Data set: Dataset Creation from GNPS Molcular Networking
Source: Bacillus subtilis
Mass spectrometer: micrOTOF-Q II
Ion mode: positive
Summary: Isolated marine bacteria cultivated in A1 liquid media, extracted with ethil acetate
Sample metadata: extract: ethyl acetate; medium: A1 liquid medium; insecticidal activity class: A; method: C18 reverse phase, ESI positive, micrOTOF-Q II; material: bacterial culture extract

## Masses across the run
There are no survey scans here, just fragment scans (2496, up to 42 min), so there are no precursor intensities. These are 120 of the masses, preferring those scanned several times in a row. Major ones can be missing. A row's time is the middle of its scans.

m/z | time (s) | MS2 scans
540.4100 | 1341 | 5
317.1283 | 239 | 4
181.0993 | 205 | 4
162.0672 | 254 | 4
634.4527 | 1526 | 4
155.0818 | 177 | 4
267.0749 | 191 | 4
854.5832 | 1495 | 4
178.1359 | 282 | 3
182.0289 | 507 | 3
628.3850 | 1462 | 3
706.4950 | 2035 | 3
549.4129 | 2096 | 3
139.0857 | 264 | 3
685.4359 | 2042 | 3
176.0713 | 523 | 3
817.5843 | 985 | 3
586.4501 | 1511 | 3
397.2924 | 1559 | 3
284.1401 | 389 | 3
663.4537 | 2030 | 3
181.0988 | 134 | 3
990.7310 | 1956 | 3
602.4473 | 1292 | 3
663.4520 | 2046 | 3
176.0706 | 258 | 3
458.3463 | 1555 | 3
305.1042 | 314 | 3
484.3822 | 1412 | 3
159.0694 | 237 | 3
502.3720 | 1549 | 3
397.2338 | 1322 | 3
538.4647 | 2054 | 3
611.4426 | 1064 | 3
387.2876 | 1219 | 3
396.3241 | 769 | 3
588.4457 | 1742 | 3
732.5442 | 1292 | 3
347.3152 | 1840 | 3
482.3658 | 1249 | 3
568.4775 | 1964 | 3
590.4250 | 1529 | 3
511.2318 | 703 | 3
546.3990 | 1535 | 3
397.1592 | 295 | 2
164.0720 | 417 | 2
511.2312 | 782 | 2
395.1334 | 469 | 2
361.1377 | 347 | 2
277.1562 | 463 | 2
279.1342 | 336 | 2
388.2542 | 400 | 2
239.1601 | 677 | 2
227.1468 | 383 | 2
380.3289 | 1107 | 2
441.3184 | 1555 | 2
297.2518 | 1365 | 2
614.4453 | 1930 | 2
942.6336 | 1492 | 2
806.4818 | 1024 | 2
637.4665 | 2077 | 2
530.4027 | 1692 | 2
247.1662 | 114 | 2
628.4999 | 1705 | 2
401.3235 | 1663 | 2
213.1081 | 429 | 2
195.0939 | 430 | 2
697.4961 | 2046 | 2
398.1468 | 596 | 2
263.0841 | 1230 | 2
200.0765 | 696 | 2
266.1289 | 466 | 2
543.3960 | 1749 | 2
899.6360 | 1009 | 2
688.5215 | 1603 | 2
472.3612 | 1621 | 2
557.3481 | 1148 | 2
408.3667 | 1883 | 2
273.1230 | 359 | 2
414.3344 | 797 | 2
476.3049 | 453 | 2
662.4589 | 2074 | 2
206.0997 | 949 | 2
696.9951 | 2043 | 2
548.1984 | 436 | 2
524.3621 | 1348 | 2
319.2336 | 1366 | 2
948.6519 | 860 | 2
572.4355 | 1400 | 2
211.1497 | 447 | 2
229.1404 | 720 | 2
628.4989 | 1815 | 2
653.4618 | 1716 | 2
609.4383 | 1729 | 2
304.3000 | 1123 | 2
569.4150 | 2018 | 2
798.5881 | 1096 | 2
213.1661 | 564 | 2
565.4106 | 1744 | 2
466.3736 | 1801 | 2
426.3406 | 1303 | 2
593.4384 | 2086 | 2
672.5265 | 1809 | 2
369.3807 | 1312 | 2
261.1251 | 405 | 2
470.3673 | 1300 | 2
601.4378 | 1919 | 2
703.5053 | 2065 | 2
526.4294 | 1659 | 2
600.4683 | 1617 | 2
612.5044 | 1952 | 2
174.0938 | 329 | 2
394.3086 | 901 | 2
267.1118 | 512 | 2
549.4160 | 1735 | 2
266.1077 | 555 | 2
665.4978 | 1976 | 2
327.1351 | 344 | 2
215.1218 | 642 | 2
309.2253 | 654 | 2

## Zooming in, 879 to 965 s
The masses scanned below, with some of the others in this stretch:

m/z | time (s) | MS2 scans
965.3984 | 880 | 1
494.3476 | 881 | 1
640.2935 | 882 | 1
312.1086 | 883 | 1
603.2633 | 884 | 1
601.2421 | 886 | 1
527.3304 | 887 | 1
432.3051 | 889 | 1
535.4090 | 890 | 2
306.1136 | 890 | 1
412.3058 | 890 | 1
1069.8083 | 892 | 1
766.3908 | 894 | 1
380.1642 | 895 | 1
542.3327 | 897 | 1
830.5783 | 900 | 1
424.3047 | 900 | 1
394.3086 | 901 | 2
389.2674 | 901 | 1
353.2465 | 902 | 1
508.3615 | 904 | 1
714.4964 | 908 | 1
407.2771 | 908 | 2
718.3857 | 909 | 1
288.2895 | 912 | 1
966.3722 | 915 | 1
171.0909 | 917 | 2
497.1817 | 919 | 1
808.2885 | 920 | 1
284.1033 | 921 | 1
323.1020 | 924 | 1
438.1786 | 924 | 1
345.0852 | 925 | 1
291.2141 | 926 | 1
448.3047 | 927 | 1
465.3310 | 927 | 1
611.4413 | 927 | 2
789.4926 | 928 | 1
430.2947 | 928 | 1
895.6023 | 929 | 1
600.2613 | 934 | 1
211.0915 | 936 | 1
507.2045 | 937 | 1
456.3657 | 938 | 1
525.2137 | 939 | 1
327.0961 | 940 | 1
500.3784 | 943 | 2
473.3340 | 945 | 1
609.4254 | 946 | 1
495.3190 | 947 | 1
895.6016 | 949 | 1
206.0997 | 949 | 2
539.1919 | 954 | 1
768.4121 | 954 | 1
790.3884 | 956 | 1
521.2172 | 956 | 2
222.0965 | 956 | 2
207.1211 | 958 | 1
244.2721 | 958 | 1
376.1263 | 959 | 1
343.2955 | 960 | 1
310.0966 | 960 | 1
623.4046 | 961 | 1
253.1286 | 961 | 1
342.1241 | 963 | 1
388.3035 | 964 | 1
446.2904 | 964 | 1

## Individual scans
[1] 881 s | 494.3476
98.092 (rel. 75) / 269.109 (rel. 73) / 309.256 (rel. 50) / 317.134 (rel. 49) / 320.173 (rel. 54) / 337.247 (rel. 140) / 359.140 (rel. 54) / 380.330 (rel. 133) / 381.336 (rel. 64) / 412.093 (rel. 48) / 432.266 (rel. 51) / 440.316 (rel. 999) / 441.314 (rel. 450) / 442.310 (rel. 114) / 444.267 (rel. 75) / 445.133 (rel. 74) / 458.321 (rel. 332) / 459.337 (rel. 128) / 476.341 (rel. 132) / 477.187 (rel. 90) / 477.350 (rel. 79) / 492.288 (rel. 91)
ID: Likely formula C28H47NO6 ([M+H]+, ion C28H48NO6+).
Annotated peaks: 380.330 C27H42N+; 440.316 C28H42NO3+ loss of 3 H2O; 441.314 C25H45O6+ loss of C3H3N; 442.310 C24H44NO6+ loss of C4H4; 458.321 C28H44NO4+ loss of 2 H2O
Candidates for C28H47NO6 [M+H]+, with the chance of each: CCOC(=O)CNC(=O)CCC(C)C1CCC2C3C(O)CC4CC(O)CCC4(C)C3CC(O)C12C 0.14; CC(CCC(=O)NCCCC(=O)O)C1CCC2C3C(O)C(O)C4CC(O)CCC4(C)C3CCC12C (in silico) 0.05; other 0.81

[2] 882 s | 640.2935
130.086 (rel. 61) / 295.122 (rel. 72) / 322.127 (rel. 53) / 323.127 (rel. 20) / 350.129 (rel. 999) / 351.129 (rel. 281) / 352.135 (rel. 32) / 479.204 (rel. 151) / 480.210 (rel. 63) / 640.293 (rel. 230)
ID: Formula candidates: C31H46NO13+ 0.11.

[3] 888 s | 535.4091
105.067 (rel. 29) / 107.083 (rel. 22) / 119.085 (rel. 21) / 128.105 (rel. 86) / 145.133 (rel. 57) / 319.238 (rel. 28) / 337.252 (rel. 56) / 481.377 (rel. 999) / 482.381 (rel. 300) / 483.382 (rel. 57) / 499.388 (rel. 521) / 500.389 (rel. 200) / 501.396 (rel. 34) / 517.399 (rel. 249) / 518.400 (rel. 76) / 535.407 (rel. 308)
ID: Ion formula C31H55N2O5+; adduct and structure open. Class: Steroids and steroid derivatives.
Annotated peaks: 128.105 C7H14NO+; 145.133 C7H17N2O+; 481.377 C31H49N2O2+ loss of 3 H2O; 499.388 C31H51N2O3+ loss of 2 H2O; 517.399 C31H53N2O4+ loss of H2O; 535.407 C31H55N2O5+ (precursor)

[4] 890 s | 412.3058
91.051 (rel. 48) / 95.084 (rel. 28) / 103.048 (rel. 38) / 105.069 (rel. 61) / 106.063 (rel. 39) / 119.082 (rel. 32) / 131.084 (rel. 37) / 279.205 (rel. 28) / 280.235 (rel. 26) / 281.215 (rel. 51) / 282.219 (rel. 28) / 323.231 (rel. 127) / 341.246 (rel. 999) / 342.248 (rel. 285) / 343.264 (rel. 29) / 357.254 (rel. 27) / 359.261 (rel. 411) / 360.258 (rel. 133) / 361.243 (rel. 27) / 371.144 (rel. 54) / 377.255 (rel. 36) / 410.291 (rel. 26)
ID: [M+NH4]+ of C23H38O5; best candidate, uncertain: Norcholic acid, CC(CC(=O)O)C1CCC2C3C(O)CC4CC(O)CCC4(C)C3CC(O)C12C. Class: Steroids and steroid derivatives.
Annotated peaks: 105.069 C8H9+; 341.246 C23H33O2+; 359.261 C23H35O3+ loss of 2 H2O + NH3
Candidates for C23H38O5 [M+NH4]+, with the chance of each: Norcholic acid, CC(CC(=O)O)C1CCC2C3C(O)CC4CC(O)CCC4(C)C3CC(O)C12C 0.58; Noravicholic acid, CC(CC(=O)O)C1C(O)CC2C3C(O)CC4CC(O)CCC4(C)C3CCC21C 0.08; CC(CCC(=O)O)C1CCC2C1C(O)CC1C2C(O)CC2CC(O)CCC21C 0.05; CC12CCC(O)CC1CC(O)C1C2CC(O)C2(C)C(CCCC(=O)O)CCC12 0.03; CC(CCC(=O)O)C1CCC2C3C(O)CC4CC(O)CCC4C3CC(O)C12C 0.03; other 0.23

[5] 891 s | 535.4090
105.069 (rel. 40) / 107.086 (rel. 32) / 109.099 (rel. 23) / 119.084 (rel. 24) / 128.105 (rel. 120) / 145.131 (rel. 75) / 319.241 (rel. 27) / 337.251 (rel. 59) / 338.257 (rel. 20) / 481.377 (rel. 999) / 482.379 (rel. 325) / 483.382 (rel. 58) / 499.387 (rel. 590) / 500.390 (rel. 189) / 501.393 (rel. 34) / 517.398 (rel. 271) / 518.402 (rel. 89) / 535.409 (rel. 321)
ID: Ion formula C31H55N2O5+; adduct and structure open. Class: Steroids and steroid derivatives.
Annotated peaks: 105.069 C8H9+; 128.105 C7H14NO+; 337.251 C19H33N2O3+; 481.377 C31H49N2O2+ loss of 3 H2O; 499.387 C31H51N2O3+ loss of 2 H2O; 517.398 C31H53N2O4+ loss of H2O; 535.409 C31H55N2O5+ (precursor)

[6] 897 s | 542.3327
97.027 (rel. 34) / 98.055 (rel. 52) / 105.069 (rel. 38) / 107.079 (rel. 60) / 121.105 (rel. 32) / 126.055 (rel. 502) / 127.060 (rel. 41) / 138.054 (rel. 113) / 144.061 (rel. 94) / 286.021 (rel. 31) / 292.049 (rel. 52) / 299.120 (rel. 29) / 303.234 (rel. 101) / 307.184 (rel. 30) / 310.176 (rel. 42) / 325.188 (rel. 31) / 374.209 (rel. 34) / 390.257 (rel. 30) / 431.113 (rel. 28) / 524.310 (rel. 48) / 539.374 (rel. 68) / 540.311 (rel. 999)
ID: Tentative composition C28H48NO9+.

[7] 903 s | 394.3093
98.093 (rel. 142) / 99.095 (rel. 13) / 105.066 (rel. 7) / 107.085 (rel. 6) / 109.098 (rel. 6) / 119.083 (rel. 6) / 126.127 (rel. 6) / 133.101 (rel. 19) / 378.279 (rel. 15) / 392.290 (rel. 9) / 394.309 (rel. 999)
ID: Likely formula C27H39NO ([M+H]+, ion C27H40NO+).

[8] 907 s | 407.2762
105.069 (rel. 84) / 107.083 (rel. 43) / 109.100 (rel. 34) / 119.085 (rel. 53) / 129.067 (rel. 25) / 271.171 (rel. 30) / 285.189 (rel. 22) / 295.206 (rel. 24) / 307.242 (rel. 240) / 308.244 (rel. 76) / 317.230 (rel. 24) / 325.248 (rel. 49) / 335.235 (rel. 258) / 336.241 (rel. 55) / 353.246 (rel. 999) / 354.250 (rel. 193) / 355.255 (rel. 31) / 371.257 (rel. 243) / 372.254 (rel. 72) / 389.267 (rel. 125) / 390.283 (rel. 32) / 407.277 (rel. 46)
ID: Ion formula C24H39O5+; adduct and structure open. Class: Steroids and steroid derivatives.
Annotated peaks: 105.069 C8H9+; 119.085 C9H11+; 307.242 C23H31+; 325.248 C23H33O+; 335.235 C24H31O+; 353.246 C24H33O2+ loss of 3 H2O; 371.257 C24H35O3+ loss of 2 H2O; 389.267 C24H37O4+ loss of H2O; 407.277 C24H39O5+ (precursor)

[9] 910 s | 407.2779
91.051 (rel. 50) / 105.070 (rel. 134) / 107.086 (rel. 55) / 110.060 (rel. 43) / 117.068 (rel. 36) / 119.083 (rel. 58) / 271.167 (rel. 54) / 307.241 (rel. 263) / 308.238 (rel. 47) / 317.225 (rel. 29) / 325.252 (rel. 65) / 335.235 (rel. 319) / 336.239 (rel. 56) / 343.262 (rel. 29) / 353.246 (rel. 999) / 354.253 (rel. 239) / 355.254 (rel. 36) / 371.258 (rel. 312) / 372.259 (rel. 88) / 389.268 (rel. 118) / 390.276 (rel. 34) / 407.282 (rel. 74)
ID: [M+H]+ of C24H38O5; best candidate, uncertain: 3-alpha-7-beta-12-keto, CC(CCC(=O)O)C1CCC2C3C(O)CC4CC(O)CCC4(C)C3CC(=O)C12C. Class: Steroids and steroid derivatives.
Annotated peaks: 105.070 C8H9+; 107.086 C8H11+; 307.241 C23H31+; 325.252 C23H33O+; 335.235 C24H31O+; 353.246 C24H33O2+ loss of 3 H2O; 371.258 C24H35O3+ loss of 2 H2O; 389.268 C24H37O4+ loss of H2O
Candidates for C24H38O5 [M+H]+, with the chance of each: 3-alpha-7-beta-12-keto, CC(CCC(=O)O)C1CCC2C3C(O)CC4CC(O)CCC4(C)C3CC(=O)C12C 0.52; 3alpha,12beta-Dihydroxy-11-oxo-5beta-cholan-24-oic Acid, CC(CCC(=O)O)C1CCC2C3CCC4CC(O)CCC4(C)C3C(=O)C(O)C12C 0.04; 3alpha,9alpha-Dihydroxy-11-oxo-5beta-cholan-24-oic Acid, CC(CCC(=O)O)C1CCC2C3CCC4CC(O)CCC4(C)C3(O)C(=O)CC12C 0.03; CC(CCC(=O)O)C1CCC2C3C(O)C(=O)C4CC(O)CCC4(C)C3CCC12C 0.03; other 0.38

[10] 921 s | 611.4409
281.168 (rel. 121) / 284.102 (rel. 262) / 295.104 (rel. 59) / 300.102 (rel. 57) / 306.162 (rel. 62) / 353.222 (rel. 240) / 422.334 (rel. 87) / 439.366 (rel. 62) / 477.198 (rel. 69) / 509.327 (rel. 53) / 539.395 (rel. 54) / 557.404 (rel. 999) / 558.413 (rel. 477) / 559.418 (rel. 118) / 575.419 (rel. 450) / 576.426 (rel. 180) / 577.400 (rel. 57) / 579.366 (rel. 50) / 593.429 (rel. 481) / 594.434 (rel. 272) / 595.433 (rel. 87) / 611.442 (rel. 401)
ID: Likely formula C37H58N2O5 ([M+H]+, ion C37H59N2O5+).
Annotated peaks: 295.104 C17H15N2O3+; 300.102 C20H14NO2+; 353.222 C22H29N2O2+; 439.366 C29H47N2O+; 509.327 C32H45O5+; 539.395 C37H51N2O+; 557.404 C37H53N2O2+ loss of 3 H2O; 558.413 C34H56NO5+ loss of C3H3N; 575.419 C37H55N2O3+ loss of 2 H2O; 577.400 C36H53N2O4+; 593.429 C37H57N2O4+ loss of H2O; 611.442 C37H59N2O5+ (precursor)
Candidates for C37H58N2O5 [M+H]+, with the chance of each: CC(CCC(=O)NCCCCCNC(=O)Cc1ccccc1)C1CCC2C3C(O)CC4CC(O)CCC4(C)C3CC(O)C12C (in silico) 0.15; Cc1ccc(C(=O)NCCCCCNC(=O)CCC(C)C2CCC3C4C(O)CC5CC(O)CCC5(C)C4CC(O)C23C)cc1 (in silico) 0.05; other 0.80

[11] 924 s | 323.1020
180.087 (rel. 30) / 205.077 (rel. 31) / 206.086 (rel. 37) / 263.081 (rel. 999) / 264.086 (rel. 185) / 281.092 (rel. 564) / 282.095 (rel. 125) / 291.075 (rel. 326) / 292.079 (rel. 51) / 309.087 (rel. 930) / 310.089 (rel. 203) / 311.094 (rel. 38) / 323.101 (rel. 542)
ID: [M+H]+ of C18H14N2O4; best candidate, uncertain: COC(=O)c1cc2c([nH]c3ccccc32)c(-c2ccc(CO)o2)n1.
Annotated peaks: 263.081 C16H11N2O2+ loss of C2H4O2; 281.092 C16H13N2O3+ loss of C2H2O; 291.075 C17H11N2O3+ loss of CH4O; 309.087 C17H13N2O4+ loss of CH2; 323.101 C18H15N2O4+ (precursor)
Candidates for C18H14N2O4 [M+H]+, with the chance of each: COC(=O)c1cc2c([nH]c3ccccc32)c(-c2ccc(CO)o2)n1 0.61; other 0.39

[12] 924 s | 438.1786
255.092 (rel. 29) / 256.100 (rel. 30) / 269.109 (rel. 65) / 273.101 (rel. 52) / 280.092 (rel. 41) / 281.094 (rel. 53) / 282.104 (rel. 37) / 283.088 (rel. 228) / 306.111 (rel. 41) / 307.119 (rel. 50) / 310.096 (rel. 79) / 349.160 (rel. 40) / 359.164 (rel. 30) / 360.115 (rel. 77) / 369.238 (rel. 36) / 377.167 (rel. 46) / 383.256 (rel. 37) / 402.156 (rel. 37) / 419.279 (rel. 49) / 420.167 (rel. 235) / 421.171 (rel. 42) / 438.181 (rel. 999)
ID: Neutral losses: H2O to 420.167, 2 H2O to 402.156. Formula candidates: C20H29N3O6P+ 0.36.

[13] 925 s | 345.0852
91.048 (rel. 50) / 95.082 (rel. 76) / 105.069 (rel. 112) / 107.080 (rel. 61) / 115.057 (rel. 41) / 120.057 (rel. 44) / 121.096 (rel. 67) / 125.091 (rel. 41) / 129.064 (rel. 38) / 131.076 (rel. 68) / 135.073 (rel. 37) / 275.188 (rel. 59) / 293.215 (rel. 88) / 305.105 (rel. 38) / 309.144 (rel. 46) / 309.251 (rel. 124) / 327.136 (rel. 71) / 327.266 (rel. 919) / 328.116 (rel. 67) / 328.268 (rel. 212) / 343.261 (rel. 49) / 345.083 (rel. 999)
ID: Elutes with scan 11, and the two masses fit one molecule, C18H14N2O4, as [M+H]+ there and [M+Na]+ here. So this ion is probably C18H14N2NaO4+.

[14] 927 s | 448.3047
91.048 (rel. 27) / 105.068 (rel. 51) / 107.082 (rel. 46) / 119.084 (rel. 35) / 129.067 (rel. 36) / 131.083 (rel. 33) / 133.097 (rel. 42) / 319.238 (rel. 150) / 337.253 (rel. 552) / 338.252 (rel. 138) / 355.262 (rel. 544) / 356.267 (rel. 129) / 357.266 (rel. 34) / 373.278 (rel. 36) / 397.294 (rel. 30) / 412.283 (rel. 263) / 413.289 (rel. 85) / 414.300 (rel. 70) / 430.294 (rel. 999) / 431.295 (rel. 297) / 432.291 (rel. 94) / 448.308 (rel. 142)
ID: Ion formula C26H42NO5+; adduct and structure open. Class: Steroids and steroid derivatives.
Annotated peaks: 105.068 C8H9+; 319.238 C24H31+; 337.253 C24H33O+; 355.262 C24H35O2+ loss of C2H7NO3; 412.283 C26H38NO3+ loss of 2 H2O; 430.294 C26H40NO4+ loss of H2O; 448.308 C26H42NO5+ (precursor)

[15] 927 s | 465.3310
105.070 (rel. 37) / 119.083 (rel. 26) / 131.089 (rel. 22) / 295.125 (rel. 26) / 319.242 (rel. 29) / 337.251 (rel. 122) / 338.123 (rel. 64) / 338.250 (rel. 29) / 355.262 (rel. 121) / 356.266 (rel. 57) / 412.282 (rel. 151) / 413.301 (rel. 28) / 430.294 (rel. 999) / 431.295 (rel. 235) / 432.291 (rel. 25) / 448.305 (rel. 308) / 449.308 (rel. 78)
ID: Likely formula C26H41NO5 ([M+NH4]+, ion C26H45N2O5+). Class: Steroids and steroid derivatives.
Annotated peaks: 355.262 C24H35O2+; 412.282 C26H38NO3+ loss of 2 H2O + NH3; 430.294 C26H40NO4+ loss of H2O + NH3; 448.305 C26H42NO5+ loss of NH3

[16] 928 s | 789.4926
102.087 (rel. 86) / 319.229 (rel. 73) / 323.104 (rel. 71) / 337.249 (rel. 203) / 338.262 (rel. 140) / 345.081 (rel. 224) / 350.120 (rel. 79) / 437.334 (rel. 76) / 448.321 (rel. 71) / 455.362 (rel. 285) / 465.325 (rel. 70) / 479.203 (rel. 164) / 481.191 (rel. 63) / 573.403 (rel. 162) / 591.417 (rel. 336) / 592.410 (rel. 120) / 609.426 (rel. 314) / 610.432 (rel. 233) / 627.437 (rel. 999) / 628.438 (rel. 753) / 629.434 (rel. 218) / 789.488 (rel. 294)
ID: Neutral losses: C6H10O5 to 627.437, C6H12O6 to 609.426.

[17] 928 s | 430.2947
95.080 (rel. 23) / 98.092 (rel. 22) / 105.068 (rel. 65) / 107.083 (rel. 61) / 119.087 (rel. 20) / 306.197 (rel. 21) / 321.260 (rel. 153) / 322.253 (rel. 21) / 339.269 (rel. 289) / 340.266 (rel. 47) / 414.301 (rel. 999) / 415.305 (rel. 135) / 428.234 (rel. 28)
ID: Ion formula C26H40NO4+; adduct and structure open. This ion alone may not settle the call.

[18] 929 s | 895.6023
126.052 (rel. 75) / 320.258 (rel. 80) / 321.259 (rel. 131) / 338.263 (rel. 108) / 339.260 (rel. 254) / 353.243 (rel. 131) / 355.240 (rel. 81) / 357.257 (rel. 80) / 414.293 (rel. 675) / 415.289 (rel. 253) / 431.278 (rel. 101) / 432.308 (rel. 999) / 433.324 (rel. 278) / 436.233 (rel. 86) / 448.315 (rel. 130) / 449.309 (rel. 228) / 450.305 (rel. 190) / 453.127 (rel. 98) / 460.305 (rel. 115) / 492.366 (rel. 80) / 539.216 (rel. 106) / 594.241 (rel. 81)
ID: Tentative composition C52H83N2O10+. This ion alone may not settle the call.
Annotated peaks: 320.258 C20H34NO2+; 339.260 C19H35N2O3+; 357.257 C27H33+; 431.278 C26H39O5+; 432.308 C26H42NO4+; 436.233 C23H34NO7+; 448.315 C30H42NO2+; 450.305 C22H44NO8+; 460.305 C27H42NO5+

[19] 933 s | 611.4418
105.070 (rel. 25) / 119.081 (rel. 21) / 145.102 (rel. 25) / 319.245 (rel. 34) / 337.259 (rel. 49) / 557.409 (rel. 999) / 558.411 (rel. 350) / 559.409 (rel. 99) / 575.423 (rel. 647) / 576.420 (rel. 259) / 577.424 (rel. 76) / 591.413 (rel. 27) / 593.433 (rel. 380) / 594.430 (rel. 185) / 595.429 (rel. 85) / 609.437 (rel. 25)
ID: Likely formula C37H58N2O5 ([M+H]+, ion C37H59N2O5+). Class: Steroids and steroid derivatives.
Annotated peaks: 557.409 C37H53N2O2+ loss of 3 H2O; 559.409 C33H55N2O5+ loss of C4H4; 575.423 C37H55N2O3+ loss of 2 H2O; 593.433 C37H57N2O4+ loss of H2O
Candidates for C37H58N2O5 [M+H]+, with the chance of each: CC(CCC(=O)NCCCCCNC(=O)Cc1ccccc1)C1CCC2C3C(O)CC4CC(O)CCC4(C)C3CC(O)C12C (in silico) 0.15; Cc1ccc(C(=O)NCCCCCNC(=O)CCC(C)C2CCC3C4C(O)CC5CC(O)CCC5(C)C4CC(O)C23C)cc1 (in silico) 0.05; other 0.80

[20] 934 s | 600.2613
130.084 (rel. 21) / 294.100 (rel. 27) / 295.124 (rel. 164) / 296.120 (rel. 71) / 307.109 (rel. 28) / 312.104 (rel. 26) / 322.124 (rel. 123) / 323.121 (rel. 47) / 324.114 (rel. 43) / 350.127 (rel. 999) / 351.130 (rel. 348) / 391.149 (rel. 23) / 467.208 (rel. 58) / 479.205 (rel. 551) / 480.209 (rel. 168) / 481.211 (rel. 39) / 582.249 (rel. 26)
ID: Formula candidates: C28H42NO13+ 0.40.

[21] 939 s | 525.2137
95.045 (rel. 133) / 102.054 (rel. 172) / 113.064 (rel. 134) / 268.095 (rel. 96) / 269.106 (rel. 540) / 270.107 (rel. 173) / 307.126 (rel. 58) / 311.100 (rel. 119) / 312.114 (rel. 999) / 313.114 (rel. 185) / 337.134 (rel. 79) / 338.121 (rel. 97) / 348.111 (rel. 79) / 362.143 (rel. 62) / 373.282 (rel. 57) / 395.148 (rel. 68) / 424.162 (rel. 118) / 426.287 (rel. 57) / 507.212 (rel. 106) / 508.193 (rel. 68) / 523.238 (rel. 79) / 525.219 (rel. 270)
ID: Tentative composition C30H29N4O5+.
Annotated peaks: 102.054 C4H8NO2+; 269.106 C19H13N2+; 307.126 C15H19N2O5+; 311.100 C17H15N2O4+; 312.114 C20H14N3O+; 313.114 C17H17N2O4+; 337.134 C23H17N2O+; 348.111 C23H14N3O+; 424.162 C26H22N3O3+
Candidates for C30H28N4O5 [M+H]+, with the chance of each: COC(=O)N(C)C1CC2OC(C)(C1OC)n1c3ccccc3c3c4c(c5c6ccccc6n2c5c31)C(=O)NC4 0.15; other 0.85

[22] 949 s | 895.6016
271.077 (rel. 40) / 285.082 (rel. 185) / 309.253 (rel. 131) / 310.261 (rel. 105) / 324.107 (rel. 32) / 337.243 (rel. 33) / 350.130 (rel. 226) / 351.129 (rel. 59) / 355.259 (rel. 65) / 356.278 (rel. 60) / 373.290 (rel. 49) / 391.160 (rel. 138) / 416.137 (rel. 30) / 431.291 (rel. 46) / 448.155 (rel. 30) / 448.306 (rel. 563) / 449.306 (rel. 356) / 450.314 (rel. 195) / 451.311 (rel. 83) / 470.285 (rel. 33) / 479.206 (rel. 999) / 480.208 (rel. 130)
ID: Tentative composition C52H83N2O10+. This ion alone may not settle the call.
Annotated peaks: 285.082 C9H17O10+; 356.278 C20H38NO4+; 448.306 C26H42NO5+

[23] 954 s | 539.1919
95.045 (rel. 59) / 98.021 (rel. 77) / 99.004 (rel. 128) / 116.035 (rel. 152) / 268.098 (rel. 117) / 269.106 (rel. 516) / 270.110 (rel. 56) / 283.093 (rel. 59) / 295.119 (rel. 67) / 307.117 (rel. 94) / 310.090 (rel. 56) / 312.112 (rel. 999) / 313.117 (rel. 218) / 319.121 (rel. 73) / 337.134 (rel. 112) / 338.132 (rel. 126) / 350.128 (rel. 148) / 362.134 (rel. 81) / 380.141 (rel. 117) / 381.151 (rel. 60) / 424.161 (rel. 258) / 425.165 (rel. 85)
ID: Likely formula C30H26N4O6 ([M+H]+, ion C30H27N4O6+). Class: Indoles and derivatives.
Annotated peaks: 116.035 C4H6NO3+; 269.106 C19H13N2+; 312.112 C20H14N3O+; 319.121 C23H15N2+; 350.128 C23H16N3O+; 424.161 C26H22N3O3+

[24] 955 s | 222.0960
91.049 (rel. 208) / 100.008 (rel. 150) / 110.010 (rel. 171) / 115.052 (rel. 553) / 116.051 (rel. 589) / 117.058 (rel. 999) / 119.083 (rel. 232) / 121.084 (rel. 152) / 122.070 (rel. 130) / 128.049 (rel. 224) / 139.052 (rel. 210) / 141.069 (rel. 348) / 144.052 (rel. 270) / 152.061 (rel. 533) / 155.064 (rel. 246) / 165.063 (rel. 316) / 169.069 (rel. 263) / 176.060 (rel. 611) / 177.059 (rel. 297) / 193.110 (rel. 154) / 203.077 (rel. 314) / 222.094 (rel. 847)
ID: Low-mass fragments fit 121.084 C5H13O3+.

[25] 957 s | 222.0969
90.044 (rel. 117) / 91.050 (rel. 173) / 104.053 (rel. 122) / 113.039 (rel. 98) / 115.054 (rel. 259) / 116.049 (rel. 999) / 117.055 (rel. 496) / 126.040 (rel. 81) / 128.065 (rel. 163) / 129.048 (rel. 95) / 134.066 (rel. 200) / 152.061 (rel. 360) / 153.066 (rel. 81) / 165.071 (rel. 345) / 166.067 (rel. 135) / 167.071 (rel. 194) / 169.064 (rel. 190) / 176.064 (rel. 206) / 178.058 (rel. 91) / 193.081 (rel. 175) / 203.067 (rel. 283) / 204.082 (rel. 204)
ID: Formula candidates: C12H16NOS+ 0.35.

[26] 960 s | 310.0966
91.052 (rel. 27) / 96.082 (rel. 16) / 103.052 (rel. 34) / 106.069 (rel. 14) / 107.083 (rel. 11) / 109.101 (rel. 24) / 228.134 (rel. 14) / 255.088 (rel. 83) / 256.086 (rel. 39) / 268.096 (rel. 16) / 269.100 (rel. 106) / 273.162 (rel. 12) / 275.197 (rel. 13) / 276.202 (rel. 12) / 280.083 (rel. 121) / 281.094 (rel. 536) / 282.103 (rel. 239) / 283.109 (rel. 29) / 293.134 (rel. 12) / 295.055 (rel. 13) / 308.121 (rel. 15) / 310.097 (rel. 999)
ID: Neutral losses: CH2O to 280.083. Formula candidates: C20H12N3O+ 0.23.

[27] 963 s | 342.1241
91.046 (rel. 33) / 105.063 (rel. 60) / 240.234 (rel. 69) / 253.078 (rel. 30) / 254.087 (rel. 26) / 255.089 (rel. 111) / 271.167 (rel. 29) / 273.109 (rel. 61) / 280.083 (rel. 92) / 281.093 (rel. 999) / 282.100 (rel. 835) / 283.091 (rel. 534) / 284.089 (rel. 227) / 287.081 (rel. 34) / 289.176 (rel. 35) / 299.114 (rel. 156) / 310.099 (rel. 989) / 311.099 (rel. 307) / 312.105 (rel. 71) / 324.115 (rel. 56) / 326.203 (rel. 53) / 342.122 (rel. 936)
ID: Likely formula C21H15N3O2 ([M+H]+, ion C21H16N3O2+).
Annotated peaks: 255.089 C18H11N2+ loss of C3H5NO2; 280.083 C19H10N3+ loss of C2H6O2; 282.100 C19H12N3+ loss of C2H4O2; 299.114 C20H15N2O+ loss of HNCO; 310.099 C20H12N3O+ loss of CH4O; 324.115 C21H14N3O+ loss of H2O; 342.122 C21H16N3O2+ (precursor)
Candidates for C21H15N3O2 [M+H]+, with the chance of each: COC(=O)c1cc2c([nH]c3ccccc32)c(-c2c[nH]c3ccccc23)n1 0.21; other 0.79

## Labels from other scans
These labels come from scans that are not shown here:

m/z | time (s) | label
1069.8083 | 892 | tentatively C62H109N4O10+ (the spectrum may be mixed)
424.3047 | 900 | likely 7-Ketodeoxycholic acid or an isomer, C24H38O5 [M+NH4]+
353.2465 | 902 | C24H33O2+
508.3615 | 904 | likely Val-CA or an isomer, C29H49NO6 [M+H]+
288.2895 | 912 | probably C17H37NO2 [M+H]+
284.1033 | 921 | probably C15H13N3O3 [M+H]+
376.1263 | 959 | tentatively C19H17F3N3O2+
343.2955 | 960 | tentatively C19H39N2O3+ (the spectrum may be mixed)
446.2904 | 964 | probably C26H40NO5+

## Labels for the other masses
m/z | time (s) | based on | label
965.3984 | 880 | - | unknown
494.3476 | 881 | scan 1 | probably C28H47NO6 [M+H]+
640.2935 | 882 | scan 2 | unknown
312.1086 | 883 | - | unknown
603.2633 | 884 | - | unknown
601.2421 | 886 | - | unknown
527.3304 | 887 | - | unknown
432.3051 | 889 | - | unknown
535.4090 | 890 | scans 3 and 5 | C31H55N2O5+
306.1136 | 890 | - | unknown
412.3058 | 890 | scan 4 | tentatively Norcholic acid, C23H38O5 [M+NH4]+
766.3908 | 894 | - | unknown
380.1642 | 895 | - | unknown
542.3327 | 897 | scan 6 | tentatively C28H48NO9+
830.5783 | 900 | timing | probably [2M+NH4]+ of the molecule that gives 424.3047 (likely 7-Ketodeoxycholic acid or an isomer)
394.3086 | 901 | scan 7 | probably C27H39NO [M+H]+
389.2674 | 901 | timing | probably [M+H-H2O]+ of the molecule that gives 424.3047 (likely 7-Ketodeoxycholic acid or an isomer)
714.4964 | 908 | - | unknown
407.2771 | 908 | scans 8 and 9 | tentatively 3-alpha-7-beta-12-keto, C24H38O5 [M+H]+
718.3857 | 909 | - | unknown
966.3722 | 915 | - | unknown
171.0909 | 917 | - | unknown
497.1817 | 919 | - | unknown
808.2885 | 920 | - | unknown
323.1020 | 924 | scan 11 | tentatively COC(=O)c1cc2c([nH]c3ccccc32)c(-c2ccc(CO)o2)n1, C18H14N2O4 [M+H]+
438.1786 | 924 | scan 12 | unknown
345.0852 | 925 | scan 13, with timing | probably [M+Na]+ of the molecule that gives 323.1020 (C18H14N2O4)
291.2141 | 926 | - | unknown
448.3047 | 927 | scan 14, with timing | probably [M+H]+ of the molecule that gives 465.3310 (C26H41NO5)
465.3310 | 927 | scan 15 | probably C26H41NO5 [M+NH4]+
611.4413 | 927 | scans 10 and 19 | probably C37H58N2O5 [M+H]+
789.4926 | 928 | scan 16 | unknown
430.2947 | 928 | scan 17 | probably C26H40NO4+
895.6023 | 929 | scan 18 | tentatively C52H83N2O10+
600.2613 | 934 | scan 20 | unknown
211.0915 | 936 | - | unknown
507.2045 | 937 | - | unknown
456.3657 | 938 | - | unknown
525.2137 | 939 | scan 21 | tentatively C30H29N4O5+
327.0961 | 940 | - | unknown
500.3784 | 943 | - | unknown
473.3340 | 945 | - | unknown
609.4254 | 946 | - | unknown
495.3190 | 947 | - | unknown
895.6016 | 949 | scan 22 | tentatively C52H83N2O10+
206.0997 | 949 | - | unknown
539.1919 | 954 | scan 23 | probably C30H26N4O6 [M+H]+
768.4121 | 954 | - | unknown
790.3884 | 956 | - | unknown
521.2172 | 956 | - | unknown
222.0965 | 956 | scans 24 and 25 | unknown
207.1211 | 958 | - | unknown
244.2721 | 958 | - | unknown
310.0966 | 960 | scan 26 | unknown
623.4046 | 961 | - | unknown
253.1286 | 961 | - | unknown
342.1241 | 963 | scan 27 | probably C21H15N3O2 [M+H]+
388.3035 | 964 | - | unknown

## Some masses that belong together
- At 900 s, 3 masses probably come from one molecule, likely 7-Ketodeoxycholic acid or an isomer (C24H38O5): 424.3047 [M+NH4]+, 389.2674 [M+H-H2O]+ and 830.5783 [2M+NH4]+.
- At 924 s, 2 masses probably come from one molecule, tentatively COC(=O)c1cc2c([nH]c3ccccc32)c(-c2ccc(CO)o2)n1 (C18H14N2O4): 323.1020 [M+H]+ and 345.0852 [M+Na]+.
- At 927 s, 2 masses probably come from one molecule, C26H41NO5: 465.3310 [M+NH4]+ and 448.3047 [M+H]+.